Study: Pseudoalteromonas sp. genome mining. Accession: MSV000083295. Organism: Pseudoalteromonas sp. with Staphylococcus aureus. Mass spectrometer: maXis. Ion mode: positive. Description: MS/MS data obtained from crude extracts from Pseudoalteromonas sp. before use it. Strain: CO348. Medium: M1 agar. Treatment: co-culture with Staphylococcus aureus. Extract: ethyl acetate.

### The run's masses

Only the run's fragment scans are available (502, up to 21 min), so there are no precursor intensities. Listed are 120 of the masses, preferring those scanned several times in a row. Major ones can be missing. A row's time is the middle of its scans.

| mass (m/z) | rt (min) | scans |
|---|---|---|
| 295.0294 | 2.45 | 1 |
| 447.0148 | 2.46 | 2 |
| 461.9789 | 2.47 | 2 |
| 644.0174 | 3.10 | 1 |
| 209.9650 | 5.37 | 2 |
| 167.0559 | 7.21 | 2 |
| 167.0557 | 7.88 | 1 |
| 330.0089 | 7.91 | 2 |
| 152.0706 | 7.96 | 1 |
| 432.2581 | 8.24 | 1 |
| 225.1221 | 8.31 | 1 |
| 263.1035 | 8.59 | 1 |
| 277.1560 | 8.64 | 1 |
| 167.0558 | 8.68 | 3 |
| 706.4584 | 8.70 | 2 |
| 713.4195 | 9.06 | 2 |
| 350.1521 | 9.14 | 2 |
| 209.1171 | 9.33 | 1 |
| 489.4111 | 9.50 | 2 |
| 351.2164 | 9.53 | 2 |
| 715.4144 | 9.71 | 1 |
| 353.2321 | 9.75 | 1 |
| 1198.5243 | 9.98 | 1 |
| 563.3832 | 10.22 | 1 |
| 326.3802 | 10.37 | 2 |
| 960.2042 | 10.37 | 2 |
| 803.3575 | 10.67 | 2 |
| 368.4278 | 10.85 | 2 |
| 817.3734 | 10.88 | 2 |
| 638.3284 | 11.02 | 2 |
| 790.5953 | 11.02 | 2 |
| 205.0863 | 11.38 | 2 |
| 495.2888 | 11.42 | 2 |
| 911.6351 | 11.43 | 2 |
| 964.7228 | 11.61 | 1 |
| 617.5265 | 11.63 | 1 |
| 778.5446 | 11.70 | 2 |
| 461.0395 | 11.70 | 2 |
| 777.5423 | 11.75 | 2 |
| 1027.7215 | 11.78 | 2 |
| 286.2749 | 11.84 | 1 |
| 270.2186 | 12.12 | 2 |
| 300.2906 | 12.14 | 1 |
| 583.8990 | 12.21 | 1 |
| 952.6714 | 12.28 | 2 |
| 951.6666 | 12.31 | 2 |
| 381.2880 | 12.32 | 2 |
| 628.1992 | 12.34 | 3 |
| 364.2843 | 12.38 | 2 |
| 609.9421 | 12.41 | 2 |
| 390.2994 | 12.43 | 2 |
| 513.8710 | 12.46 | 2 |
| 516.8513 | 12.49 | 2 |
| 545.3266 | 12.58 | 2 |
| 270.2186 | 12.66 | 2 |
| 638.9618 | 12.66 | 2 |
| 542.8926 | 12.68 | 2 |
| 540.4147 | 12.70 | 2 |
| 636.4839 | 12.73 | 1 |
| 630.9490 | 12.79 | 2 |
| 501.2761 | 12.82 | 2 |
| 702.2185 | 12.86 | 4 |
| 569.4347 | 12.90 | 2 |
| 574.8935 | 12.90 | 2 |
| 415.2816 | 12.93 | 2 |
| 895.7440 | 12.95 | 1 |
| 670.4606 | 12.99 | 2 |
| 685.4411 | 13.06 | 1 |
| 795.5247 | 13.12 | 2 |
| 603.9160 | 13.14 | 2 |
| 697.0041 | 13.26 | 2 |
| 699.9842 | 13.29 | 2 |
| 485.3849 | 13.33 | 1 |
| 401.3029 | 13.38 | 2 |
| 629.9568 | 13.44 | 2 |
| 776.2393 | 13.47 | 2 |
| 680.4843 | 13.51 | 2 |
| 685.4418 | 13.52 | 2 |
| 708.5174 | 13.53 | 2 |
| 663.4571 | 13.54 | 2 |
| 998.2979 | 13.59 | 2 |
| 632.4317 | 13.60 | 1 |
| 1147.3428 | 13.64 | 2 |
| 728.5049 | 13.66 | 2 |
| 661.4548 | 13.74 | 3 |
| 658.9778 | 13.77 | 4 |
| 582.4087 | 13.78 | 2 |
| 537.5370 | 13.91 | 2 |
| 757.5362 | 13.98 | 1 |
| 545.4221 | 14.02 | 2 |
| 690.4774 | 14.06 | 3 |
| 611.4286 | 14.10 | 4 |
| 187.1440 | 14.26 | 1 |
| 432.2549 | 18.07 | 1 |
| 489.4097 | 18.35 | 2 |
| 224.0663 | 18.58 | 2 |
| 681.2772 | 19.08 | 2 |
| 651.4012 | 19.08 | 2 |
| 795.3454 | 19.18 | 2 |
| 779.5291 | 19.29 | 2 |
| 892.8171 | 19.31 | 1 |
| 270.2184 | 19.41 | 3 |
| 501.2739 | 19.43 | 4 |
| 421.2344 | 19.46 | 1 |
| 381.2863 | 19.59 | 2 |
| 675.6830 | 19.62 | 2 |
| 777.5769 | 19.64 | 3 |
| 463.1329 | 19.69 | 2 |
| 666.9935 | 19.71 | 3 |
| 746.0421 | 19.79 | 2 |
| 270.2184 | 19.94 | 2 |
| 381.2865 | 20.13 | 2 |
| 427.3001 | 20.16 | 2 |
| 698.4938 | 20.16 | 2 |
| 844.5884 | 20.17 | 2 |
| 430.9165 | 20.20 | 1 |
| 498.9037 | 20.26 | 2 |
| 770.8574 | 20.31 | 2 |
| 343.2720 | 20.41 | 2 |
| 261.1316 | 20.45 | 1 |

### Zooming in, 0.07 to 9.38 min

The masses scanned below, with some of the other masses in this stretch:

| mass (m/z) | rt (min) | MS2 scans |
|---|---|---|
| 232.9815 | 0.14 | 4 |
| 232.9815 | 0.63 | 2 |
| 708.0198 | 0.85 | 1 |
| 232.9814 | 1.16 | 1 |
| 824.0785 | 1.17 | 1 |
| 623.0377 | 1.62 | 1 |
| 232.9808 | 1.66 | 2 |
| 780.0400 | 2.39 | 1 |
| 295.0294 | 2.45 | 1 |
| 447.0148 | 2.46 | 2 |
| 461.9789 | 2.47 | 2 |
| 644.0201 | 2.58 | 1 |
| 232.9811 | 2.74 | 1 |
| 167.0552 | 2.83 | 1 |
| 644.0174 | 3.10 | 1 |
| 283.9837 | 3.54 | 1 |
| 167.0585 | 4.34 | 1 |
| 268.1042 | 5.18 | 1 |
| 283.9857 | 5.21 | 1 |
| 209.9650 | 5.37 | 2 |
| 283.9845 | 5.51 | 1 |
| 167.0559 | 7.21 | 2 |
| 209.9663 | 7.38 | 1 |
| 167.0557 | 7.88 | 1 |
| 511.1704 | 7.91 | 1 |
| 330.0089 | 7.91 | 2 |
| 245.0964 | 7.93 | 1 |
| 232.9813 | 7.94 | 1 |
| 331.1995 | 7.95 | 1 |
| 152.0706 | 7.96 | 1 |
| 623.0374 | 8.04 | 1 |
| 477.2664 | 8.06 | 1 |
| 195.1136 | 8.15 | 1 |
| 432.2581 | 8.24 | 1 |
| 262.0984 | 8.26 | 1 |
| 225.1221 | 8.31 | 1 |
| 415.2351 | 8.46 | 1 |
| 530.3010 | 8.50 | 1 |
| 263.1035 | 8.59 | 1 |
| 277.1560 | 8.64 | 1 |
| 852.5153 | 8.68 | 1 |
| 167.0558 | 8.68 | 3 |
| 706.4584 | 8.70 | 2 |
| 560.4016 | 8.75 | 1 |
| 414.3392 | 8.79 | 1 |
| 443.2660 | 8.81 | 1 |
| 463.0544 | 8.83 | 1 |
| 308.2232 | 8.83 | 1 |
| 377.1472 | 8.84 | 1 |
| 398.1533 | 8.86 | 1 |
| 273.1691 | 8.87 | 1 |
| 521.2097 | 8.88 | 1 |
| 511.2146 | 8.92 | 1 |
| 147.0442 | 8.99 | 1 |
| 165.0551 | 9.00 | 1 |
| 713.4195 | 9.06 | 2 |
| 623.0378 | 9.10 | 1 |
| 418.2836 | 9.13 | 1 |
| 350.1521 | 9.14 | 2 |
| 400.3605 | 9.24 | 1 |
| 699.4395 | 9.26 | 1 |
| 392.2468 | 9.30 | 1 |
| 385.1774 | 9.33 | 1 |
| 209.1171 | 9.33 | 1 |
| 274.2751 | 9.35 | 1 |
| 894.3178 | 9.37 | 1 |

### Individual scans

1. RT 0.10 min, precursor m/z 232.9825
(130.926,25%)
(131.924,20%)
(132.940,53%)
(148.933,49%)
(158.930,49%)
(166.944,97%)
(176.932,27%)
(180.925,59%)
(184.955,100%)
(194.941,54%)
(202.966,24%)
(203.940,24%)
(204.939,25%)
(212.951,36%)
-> Likely inorganic or metal-containing ion. Confidence 0.80.

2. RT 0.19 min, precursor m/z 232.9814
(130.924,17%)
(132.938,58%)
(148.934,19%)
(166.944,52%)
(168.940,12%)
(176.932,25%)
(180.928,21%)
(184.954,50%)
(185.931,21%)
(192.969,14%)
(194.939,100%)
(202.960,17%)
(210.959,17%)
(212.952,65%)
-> Likely inorganic or metal-containing ion. A better scan would help confirm this. Confidence 0.78.

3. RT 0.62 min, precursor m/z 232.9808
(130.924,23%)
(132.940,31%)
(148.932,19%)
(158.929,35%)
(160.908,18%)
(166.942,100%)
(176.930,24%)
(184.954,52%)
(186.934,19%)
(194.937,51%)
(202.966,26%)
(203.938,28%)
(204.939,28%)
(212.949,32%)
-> Likely inorganic or metal-containing ion. Confidence 0.80.

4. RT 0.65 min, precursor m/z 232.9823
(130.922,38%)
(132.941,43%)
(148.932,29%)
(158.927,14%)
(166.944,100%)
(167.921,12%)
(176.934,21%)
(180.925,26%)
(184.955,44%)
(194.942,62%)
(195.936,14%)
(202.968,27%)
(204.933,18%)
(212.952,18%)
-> Likely inorganic or metal-containing ion. Confidence 0.80.

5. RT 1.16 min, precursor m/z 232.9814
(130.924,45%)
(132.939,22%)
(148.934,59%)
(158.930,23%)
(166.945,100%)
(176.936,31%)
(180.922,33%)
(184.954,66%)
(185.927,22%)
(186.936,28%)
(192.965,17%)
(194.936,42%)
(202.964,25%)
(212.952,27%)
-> Likely inorganic or metal-containing ion. Confidence 0.80.

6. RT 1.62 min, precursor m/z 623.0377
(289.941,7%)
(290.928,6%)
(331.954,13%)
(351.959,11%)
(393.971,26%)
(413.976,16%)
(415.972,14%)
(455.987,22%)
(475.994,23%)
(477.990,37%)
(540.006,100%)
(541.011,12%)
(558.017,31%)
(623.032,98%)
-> Likely inorganic or metal-containing ion. A better scan would help confirm this. Confidence 0.77.

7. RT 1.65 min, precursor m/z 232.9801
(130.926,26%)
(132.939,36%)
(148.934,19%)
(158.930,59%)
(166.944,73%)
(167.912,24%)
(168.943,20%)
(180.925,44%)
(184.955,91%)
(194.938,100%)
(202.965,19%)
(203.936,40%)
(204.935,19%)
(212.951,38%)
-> Likely inorganic or metal-containing ion. Confidence 0.80.

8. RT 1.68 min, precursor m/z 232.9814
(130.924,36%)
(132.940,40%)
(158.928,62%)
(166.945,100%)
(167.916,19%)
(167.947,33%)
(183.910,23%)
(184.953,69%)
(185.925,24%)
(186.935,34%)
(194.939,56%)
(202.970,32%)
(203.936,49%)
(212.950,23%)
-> Likely inorganic or metal-containing ion. Confidence 0.80.

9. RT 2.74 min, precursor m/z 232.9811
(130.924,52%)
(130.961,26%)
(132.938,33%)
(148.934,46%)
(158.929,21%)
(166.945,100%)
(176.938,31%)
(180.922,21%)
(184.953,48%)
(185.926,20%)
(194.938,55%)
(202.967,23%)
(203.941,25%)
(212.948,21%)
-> Likely inorganic or metal-containing ion. Confidence 0.80.

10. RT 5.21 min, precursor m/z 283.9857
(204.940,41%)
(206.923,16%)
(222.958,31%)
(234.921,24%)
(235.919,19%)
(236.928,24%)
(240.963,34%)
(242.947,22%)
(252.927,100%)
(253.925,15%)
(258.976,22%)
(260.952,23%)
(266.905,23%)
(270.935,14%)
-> Likely inorganic or metal-containing ion. Confidence 0.80.

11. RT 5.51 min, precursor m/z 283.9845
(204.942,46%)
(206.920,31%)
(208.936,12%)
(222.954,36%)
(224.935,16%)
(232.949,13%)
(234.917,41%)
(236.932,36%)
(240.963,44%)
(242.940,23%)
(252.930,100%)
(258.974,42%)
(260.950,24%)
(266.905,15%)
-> Likely inorganic or metal-containing ion. Confidence 0.80.

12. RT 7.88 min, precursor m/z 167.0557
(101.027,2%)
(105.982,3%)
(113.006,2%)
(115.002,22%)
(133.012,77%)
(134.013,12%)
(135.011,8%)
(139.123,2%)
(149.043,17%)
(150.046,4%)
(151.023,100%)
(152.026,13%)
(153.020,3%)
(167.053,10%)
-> Ion formula probably C5H11O6+. Confidence 0.86.
Annotated peaks:
- m/z 115.002 C4H3O4+
- m/z 133.012 C4H5O5+
- m/z 149.043 C5H9O5+ loss of H2O
- m/z 151.023 C4H7O6+ loss of CH4
Ranked candidates for C5H10O6 [M+H]+:
- Xylonic acid, O=C(O)C(O)C(O)C(O)CO (0.19)
- Xylan,Birch, OC1OC(O)C(O)C(O)C1O (0.05)
- other (0.76)

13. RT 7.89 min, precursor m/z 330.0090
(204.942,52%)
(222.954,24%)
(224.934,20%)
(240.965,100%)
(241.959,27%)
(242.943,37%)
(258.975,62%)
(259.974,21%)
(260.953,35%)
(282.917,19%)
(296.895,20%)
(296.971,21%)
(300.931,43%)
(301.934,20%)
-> Likely inorganic or metal-containing ion. Confidence 0.80.

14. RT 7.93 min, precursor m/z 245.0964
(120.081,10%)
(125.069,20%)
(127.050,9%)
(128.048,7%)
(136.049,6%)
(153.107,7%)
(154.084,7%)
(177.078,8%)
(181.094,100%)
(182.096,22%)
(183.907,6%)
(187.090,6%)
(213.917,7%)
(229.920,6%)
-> Ion formula probably C10H17N2O3S+. A better scan would help confirm this. Some main peaks are unassigned, so the spectrum may be mixed.

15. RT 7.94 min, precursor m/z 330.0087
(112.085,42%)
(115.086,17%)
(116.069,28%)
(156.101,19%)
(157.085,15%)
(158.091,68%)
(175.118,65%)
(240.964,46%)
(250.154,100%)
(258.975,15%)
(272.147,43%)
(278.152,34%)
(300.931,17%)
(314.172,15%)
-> Likely inorganic or metal-containing ion. A better scan would help confirm this. Confidence 0.76.

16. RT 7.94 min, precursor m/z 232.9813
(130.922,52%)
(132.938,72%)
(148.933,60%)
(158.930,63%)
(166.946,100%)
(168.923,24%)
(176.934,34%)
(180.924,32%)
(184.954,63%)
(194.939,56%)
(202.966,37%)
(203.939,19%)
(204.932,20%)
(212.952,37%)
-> Likely inorganic or metal-containing ion. Confidence 0.80.

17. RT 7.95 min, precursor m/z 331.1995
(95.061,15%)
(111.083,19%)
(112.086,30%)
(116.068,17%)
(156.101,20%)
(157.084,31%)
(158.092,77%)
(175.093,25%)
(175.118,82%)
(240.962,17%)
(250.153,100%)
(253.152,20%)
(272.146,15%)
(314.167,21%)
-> Ion formula probably C14H27N4O5+. Confidence 0.66. Class: Carboxylic acids and derivatives.
Annotated peaks:
- m/z 95.061 C5H7N2+
- m/z 112.086 C5H10N3+
- m/z 156.101 C8H14NO2+
- m/z 158.092 C6H12N3O2+
- m/z 175.118 C6H15N4O2+
- m/z 250.153 C13H20N3O2+
- m/z 253.152 C8H21N4O5+ loss of C6H6
Ranked candidates for C14H26N4O5 [M+H]+:
- N=C(N)NCCCC(NC(=O)CCCCCCC(=O)O)C(=O)O (in silico) (0.21)
- other (0.79)

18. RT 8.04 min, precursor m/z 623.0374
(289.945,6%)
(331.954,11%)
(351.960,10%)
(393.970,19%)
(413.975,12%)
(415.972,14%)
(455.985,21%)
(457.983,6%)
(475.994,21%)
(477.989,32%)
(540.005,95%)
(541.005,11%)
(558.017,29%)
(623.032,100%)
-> Likely inorganic or metal-containing ion. A better scan would help confirm this. Confidence 0.75.

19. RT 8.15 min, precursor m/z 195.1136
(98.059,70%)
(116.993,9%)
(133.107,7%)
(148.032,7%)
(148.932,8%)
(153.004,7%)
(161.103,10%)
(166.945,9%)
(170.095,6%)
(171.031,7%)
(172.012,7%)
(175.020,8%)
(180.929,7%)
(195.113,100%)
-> Ion formula probably C10H15N2O2+. This spectrum alone may not be enough to confirm it. Confidence 0.59.
Annotated peaks:
- m/z 98.059 C5H8NO+ loss of C5H7NO
- m/z 195.113 C10H15N2O2+ (precursor)

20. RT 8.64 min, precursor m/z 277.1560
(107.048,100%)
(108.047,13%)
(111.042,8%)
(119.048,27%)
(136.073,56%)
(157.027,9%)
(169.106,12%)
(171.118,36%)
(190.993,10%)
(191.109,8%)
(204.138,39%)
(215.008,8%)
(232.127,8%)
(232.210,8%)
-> [M+H]+ of C15H20N2O3; a weak lead is Cyclo(Tyr-Leu), CC(C)CC1NC(=O)C(Cc2ccc(O)cc2)NC1=O or something close to it. Confidence 0.60. Class: Carboxylic acids and derivatives.
Annotated peaks:
- m/z 107.048 C7H7O+
- m/z 111.042 C6H7O2+
- m/z 119.048 C8H7O+
- m/z 171.118 C13H15+
- m/z 204.138 C13H18NO+ loss of C2H3NO2

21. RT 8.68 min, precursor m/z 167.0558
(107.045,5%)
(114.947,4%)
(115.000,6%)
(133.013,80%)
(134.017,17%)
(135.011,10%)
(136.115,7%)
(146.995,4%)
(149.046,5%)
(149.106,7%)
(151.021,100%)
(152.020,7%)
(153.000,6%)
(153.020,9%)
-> Ion formula probably C5H11O6+. A better scan would help confirm this. Some main peaks are unassigned, so the spectrum may be mixed.

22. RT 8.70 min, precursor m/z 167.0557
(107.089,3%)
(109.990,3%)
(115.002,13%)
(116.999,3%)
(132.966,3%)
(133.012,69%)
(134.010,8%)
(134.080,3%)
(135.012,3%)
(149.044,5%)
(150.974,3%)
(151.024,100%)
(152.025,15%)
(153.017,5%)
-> Ion formula probably C5H11O6+. A better scan would help confirm this. Confidence 0.76.
Annotated peaks:
- m/z 115.002 C4H3O4+
- m/z 133.012 C4H5O5+
- m/z 149.044 C5H9O5+ loss of H2O
- m/z 151.024 C4H7O6+ loss of CH4

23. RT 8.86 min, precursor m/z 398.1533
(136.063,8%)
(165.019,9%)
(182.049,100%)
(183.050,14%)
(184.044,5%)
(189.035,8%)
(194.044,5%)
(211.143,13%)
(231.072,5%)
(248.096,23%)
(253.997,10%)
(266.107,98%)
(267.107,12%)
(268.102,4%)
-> Ion formula probably C16H24N5O5S+. Confidence 0.58.
Annotated peaks:
- m/z 165.019 C8H5O4+
- m/z 184.044 C8H10NO2S+
- m/z 211.143 C11H19N2O2+
- m/z 253.997 C7H4N5O4S+
- m/z 266.107 C11H16N5OS+
Ranked candidates for C16H23N5O5S [M+H]+:
- 2-Methylthioribosyl-trans-zeatin, CSc1nc(NCC=C(C)CO)c2ncn(C3OC(CO)C(O)C3O)c2n1 (0.38)
- other (0.62)

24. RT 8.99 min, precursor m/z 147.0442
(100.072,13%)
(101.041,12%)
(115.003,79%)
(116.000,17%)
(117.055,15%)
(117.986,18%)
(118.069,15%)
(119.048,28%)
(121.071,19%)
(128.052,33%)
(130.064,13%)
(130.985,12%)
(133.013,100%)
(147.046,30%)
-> Ion formula probably C9H7O2+. Another ion of the same compound would help confirm this. Some main peaks are unassigned, so the spectrum may be mixed.

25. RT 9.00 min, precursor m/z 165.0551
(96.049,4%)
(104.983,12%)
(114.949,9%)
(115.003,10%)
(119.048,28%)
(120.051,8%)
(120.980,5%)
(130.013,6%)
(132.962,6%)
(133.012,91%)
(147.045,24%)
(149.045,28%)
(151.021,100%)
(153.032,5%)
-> Ion formula probably C9H9O3+. Some main peaks are unassigned, so the spectrum may be mixed.

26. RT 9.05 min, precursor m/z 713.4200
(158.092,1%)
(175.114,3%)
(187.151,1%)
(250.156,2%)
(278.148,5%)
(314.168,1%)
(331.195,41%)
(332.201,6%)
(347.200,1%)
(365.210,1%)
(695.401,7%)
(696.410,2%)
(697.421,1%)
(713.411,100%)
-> Ion formula probably C38H57N4O9+. A better scan would help confirm this. Confidence 0.68.
Annotated peaks:
- m/z 250.156 C13H20N3O2+
- m/z 278.148 C14H20N3O3+
- m/z 695.401 C38H55N4O8+ loss of H2O
- m/z 713.411 C38H57N4O9+ (precursor)
Ranked candidates for C38H56N4O9 [M+H]+:
- CC12CCC(OC(=O)CCCCCCC(=O)NC(CCCNC(=N)N)C(=O)O)CC1(O)CCC1C2CCC2(C)C(c3ccc(=O)oc3)CC3OC312 (0.24)
- other (0.76)

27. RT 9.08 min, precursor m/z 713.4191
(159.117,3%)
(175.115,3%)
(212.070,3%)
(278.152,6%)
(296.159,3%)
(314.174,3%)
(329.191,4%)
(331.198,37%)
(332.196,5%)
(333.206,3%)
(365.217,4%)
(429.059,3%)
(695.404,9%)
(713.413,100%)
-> Ion formula probably C38H57N4O9+. Confidence 0.58.
Annotated peaks:
- m/z 159.117 C12H15+
- m/z 212.070 C13H10NO2+
- m/z 296.159 C14H22N3O4+
- m/z 331.198 C14H27N4O5+
- m/z 332.196 C18H26N3O3+
- m/z 695.404 C38H55N4O8+ loss of H2O
- m/z 713.413 C38H57N4O9+ (precursor)
Ranked candidates for C38H56N4O9 [M+H]+:
- CC12CCC(OC(=O)CCCCCCC(=O)NC(CCCNC(=N)N)C(=O)O)CC1(O)CCC1C2CCC2(C)C(c3ccc(=O)oc3)CC3OC312 (0.34)
- other (0.66)

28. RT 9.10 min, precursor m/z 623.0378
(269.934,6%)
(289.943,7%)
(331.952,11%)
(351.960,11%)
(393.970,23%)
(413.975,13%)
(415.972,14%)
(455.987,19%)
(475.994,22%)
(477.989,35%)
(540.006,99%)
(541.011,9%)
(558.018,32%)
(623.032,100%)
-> Likely inorganic or metal-containing ion. A better scan would help confirm this. Confidence 0.75.

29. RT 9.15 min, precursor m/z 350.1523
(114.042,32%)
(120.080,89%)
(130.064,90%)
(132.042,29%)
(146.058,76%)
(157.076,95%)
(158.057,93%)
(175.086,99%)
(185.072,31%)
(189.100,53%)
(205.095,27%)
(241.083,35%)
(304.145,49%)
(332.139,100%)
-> Likely formula C20H19N3O3 ([M+H]+, ion C20H20N3O3+). Confidence 0.93.
Annotated peaks:
- m/z 120.080 C8H10N+
- m/z 130.064 C9H8N+
- m/z 132.042 C3H6N3O3+
- m/z 146.058 C9H8NO+
- m/z 157.076 C10H9N2+
- m/z 158.057 C5H8N3O3+
- m/z 175.086 C10H11N2O+
- m/z 185.072 C11H9N2O+
- m/z 189.100 C11H13N2O+
- m/z 241.083 C15H13O3+
- m/z 304.145 C19H18N3O+ loss of CH2O2
- m/z 332.139 C20H18N3O2+ loss of H2O
Ranked candidates for C20H19N3O3 [M+H]+:
- O=C1NC(Cc2ccccc2)C(=O)N2C1CC1(O)c3ccccc3NC21 (0.50)
- O=C1NC(Cc2cn(O)c3ccccc23)C(=O)NC1Cc1ccccc1 (0.06)
- other (0.44)

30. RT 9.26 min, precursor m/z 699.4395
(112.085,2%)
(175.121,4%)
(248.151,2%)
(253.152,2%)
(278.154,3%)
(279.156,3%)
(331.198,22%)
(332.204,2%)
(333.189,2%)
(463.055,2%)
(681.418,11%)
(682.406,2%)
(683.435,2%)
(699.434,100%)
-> Ion formula probably C38H59N4O8+. A better scan would help confirm this. Confidence 0.71.
Annotated peaks:
- m/z 175.121 C11H15N2+
- m/z 248.151 C11H22NO5+
- m/z 278.154 C19H20NO+
- m/z 681.418 C38H57N4O7+ loss of H2O
- m/z 682.406 C38H56N3O8+ loss of NH3
- m/z 699.434 C38H59N4O8+ (precursor)
Ranked candidates for C38H58N4O8 [M+H]+:
- CC12CCC(OC(=O)CCCCCCC(=O)NC(CCCNC(=N)N)C(=O)O)CC1CCC1C2CCC2(C)C(c3ccc(=O)oc3)CCC12O (0.30)
- other (0.70)

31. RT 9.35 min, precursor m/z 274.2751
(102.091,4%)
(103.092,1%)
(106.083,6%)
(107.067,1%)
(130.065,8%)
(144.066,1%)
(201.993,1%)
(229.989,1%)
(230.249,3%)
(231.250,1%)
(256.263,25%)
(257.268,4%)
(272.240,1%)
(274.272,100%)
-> Likely formula C16H35NO2 ([M+H]+, ion C16H36NO2+). Confidence 0.73.
Annotated peaks:
- m/z 102.091 C5H12NO+
- m/z 230.249 C14H32NO+ loss of C2H4O
- m/z 256.263 C16H34NO+ loss of H2O
- m/z 274.272 C16H36NO2+ (precursor)
Ranked candidates:
- Palmitic acid, CCCCCCCCCCCCCCCC(=O)O as [M+NH4]+ (0.07)
- Lauryldiethanolamine, CCCCCCCCCCCCN(CCO)CCO as [M+H]+ (0.04)
- other (0.89)

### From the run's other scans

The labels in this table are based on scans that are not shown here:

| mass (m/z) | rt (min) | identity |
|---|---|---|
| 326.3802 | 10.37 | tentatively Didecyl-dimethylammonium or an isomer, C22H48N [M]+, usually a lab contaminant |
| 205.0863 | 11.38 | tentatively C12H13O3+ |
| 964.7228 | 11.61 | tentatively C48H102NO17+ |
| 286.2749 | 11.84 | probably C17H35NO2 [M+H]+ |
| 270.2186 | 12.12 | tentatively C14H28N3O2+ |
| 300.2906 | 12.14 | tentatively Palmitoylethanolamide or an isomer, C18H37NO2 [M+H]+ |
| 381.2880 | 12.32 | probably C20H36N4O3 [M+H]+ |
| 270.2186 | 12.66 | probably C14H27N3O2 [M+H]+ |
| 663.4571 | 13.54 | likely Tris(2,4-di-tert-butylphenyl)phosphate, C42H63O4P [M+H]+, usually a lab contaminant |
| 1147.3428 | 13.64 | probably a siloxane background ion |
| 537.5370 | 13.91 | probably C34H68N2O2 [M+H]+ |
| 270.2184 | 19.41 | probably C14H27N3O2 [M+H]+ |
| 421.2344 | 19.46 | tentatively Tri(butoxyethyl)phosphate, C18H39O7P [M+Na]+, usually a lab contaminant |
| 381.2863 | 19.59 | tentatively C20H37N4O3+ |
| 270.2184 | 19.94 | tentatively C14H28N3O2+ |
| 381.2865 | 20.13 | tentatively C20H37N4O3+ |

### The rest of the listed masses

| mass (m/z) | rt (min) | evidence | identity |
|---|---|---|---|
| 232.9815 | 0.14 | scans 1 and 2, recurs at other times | probably an inorganic or metal-containing ion (perhaps background, or a peak's tail) |
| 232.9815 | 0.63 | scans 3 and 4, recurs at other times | probably an inorganic or metal-containing ion (perhaps background, or a peak's tail) |
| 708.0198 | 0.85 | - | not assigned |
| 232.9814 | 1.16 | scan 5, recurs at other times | probably an inorganic or metal-containing ion (perhaps background, or a peak's tail) |
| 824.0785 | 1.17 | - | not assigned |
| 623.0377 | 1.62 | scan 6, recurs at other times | probably an inorganic or metal-containing ion (perhaps background, or a peak's tail) |
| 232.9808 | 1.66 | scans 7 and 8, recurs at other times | probably an inorganic or metal-containing ion (perhaps background, or a peak's tail) |
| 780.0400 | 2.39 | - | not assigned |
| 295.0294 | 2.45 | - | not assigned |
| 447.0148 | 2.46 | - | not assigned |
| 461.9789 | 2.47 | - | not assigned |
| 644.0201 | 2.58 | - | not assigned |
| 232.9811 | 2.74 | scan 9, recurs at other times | probably an inorganic or metal-containing ion (perhaps background, or a peak's tail) |
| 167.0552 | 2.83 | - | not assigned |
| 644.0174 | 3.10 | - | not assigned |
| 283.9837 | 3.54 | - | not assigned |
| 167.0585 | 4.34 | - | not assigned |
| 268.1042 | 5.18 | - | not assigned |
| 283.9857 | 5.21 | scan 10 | probably an inorganic or metal-containing ion |
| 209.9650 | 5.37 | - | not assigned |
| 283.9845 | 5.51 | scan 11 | probably an inorganic or metal-containing ion |
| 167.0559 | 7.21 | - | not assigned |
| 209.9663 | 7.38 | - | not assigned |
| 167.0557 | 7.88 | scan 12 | tentatively C5H11O6+ |
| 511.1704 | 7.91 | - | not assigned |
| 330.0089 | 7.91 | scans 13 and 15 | probably an inorganic or metal-containing ion |
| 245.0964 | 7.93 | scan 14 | tentatively C10H17N2O3S+ (the spectrum may be mixed) |
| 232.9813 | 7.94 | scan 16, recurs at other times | probably an inorganic or metal-containing ion (perhaps background, or a peak's tail) |
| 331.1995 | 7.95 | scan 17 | tentatively C14H27N4O5+ |
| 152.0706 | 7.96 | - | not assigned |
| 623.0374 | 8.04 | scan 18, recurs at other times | probably an inorganic or metal-containing ion (perhaps background, or a peak's tail) |
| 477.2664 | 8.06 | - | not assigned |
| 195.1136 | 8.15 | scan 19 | tentatively C10H15N2O2+ |
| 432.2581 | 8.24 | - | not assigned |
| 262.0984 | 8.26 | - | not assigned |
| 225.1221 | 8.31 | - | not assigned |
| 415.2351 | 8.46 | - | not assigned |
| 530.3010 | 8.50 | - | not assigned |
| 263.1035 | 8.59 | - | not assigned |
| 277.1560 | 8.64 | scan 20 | tentatively Cyclo(Tyr-Leu) or an isomer, C15H20N2O3 [M+H]+ |
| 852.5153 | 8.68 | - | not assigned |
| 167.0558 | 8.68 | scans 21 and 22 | tentatively C5H11O6+ (the spectrum may be mixed) |
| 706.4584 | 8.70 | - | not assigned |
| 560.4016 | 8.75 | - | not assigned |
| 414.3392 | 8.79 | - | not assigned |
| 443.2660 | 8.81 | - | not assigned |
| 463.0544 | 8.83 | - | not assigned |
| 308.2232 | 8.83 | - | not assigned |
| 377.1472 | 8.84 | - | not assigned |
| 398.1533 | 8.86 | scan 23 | tentatively C16H24N5O5S+ |
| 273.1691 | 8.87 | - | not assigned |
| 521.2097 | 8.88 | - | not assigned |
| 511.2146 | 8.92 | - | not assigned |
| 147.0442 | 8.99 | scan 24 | tentatively C9H7O2+ (the spectrum may be mixed) |
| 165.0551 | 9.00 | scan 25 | tentatively C9H9O3+ (the spectrum may be mixed) |
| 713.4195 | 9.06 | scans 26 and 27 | tentatively C38H57N4O9+ |
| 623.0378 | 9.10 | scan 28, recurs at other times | probably an inorganic or metal-containing ion (perhaps background, or a peak's tail) |
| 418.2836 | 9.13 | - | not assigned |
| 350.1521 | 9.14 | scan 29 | probably C20H19N3O3 [M+H]+ |
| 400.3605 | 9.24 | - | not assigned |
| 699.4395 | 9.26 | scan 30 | tentatively C38H59N4O8+ |
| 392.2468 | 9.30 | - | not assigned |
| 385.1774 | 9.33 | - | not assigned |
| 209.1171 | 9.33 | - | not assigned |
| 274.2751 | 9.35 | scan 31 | probably C16H35NO2 [M+H]+ |
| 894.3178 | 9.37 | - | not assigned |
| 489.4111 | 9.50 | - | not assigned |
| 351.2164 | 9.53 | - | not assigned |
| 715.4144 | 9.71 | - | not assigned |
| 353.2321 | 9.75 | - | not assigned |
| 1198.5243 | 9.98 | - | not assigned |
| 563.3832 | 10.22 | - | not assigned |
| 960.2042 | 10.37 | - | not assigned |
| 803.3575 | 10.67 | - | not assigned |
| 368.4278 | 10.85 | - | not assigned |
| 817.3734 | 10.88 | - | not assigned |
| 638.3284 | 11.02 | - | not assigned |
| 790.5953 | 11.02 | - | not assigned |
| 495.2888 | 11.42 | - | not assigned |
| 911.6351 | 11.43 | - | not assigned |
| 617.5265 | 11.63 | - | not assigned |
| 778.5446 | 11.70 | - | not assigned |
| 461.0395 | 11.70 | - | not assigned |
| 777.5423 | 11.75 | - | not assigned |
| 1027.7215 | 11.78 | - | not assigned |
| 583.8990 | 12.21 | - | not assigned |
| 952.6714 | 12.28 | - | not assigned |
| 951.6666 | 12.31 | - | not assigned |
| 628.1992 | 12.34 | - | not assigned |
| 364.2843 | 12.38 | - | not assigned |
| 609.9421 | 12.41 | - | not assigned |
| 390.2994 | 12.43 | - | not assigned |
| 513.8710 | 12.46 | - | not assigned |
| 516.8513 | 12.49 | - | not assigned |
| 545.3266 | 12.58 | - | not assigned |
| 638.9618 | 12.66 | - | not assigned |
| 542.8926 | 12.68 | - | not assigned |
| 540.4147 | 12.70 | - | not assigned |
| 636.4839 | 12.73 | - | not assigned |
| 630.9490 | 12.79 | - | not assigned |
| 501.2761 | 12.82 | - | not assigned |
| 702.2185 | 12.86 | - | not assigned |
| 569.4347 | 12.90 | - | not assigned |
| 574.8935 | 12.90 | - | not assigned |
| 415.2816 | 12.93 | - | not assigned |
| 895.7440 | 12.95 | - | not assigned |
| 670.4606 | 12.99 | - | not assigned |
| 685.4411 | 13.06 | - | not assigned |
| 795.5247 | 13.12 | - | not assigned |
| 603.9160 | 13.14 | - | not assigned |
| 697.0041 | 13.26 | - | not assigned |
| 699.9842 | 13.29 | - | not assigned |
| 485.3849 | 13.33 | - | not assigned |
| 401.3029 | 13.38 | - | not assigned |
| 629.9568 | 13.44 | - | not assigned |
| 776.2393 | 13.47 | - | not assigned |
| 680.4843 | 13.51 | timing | probably [M+NH4]+ of the molecule that gives 663.4571 (likely Tris(2,4-di-tert-butylphenyl)phosphate), usually a lab contaminant |
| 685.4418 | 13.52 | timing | probably [M+Na]+ of the molecule that gives 663.4571 (likely Tris(2,4-di-tert-butylphenyl)phosphate), usually a lab contaminant |
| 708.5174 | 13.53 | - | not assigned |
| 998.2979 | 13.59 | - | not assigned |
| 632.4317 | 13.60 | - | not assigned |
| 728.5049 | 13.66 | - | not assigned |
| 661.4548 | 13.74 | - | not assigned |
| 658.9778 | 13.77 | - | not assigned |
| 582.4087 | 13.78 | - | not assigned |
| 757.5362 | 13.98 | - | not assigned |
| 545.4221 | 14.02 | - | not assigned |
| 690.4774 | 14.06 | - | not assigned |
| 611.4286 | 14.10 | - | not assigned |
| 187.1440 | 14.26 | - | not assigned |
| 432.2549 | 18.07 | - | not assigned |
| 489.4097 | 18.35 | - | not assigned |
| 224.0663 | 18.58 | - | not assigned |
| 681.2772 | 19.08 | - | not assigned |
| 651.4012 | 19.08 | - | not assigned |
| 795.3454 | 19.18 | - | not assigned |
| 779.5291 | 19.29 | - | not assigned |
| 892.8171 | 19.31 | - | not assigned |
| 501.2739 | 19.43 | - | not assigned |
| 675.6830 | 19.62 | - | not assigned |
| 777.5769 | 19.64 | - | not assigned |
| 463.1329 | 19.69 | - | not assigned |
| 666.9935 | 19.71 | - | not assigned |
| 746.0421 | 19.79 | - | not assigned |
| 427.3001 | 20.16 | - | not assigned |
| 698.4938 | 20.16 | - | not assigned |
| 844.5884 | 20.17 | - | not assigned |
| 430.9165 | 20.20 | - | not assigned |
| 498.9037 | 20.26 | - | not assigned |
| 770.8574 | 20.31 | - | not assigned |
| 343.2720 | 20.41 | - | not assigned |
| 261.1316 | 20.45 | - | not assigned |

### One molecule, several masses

- At 13.54 min, 3 masses probably come from one molecule, likely Tris(2,4-di-tert-butylphenyl)phosphate (C42H63O4P), usually a lab contaminant: 663.4571 [M+H]+, 685.4418 [M+Na]+ and 680.4843 [M+NH4]+.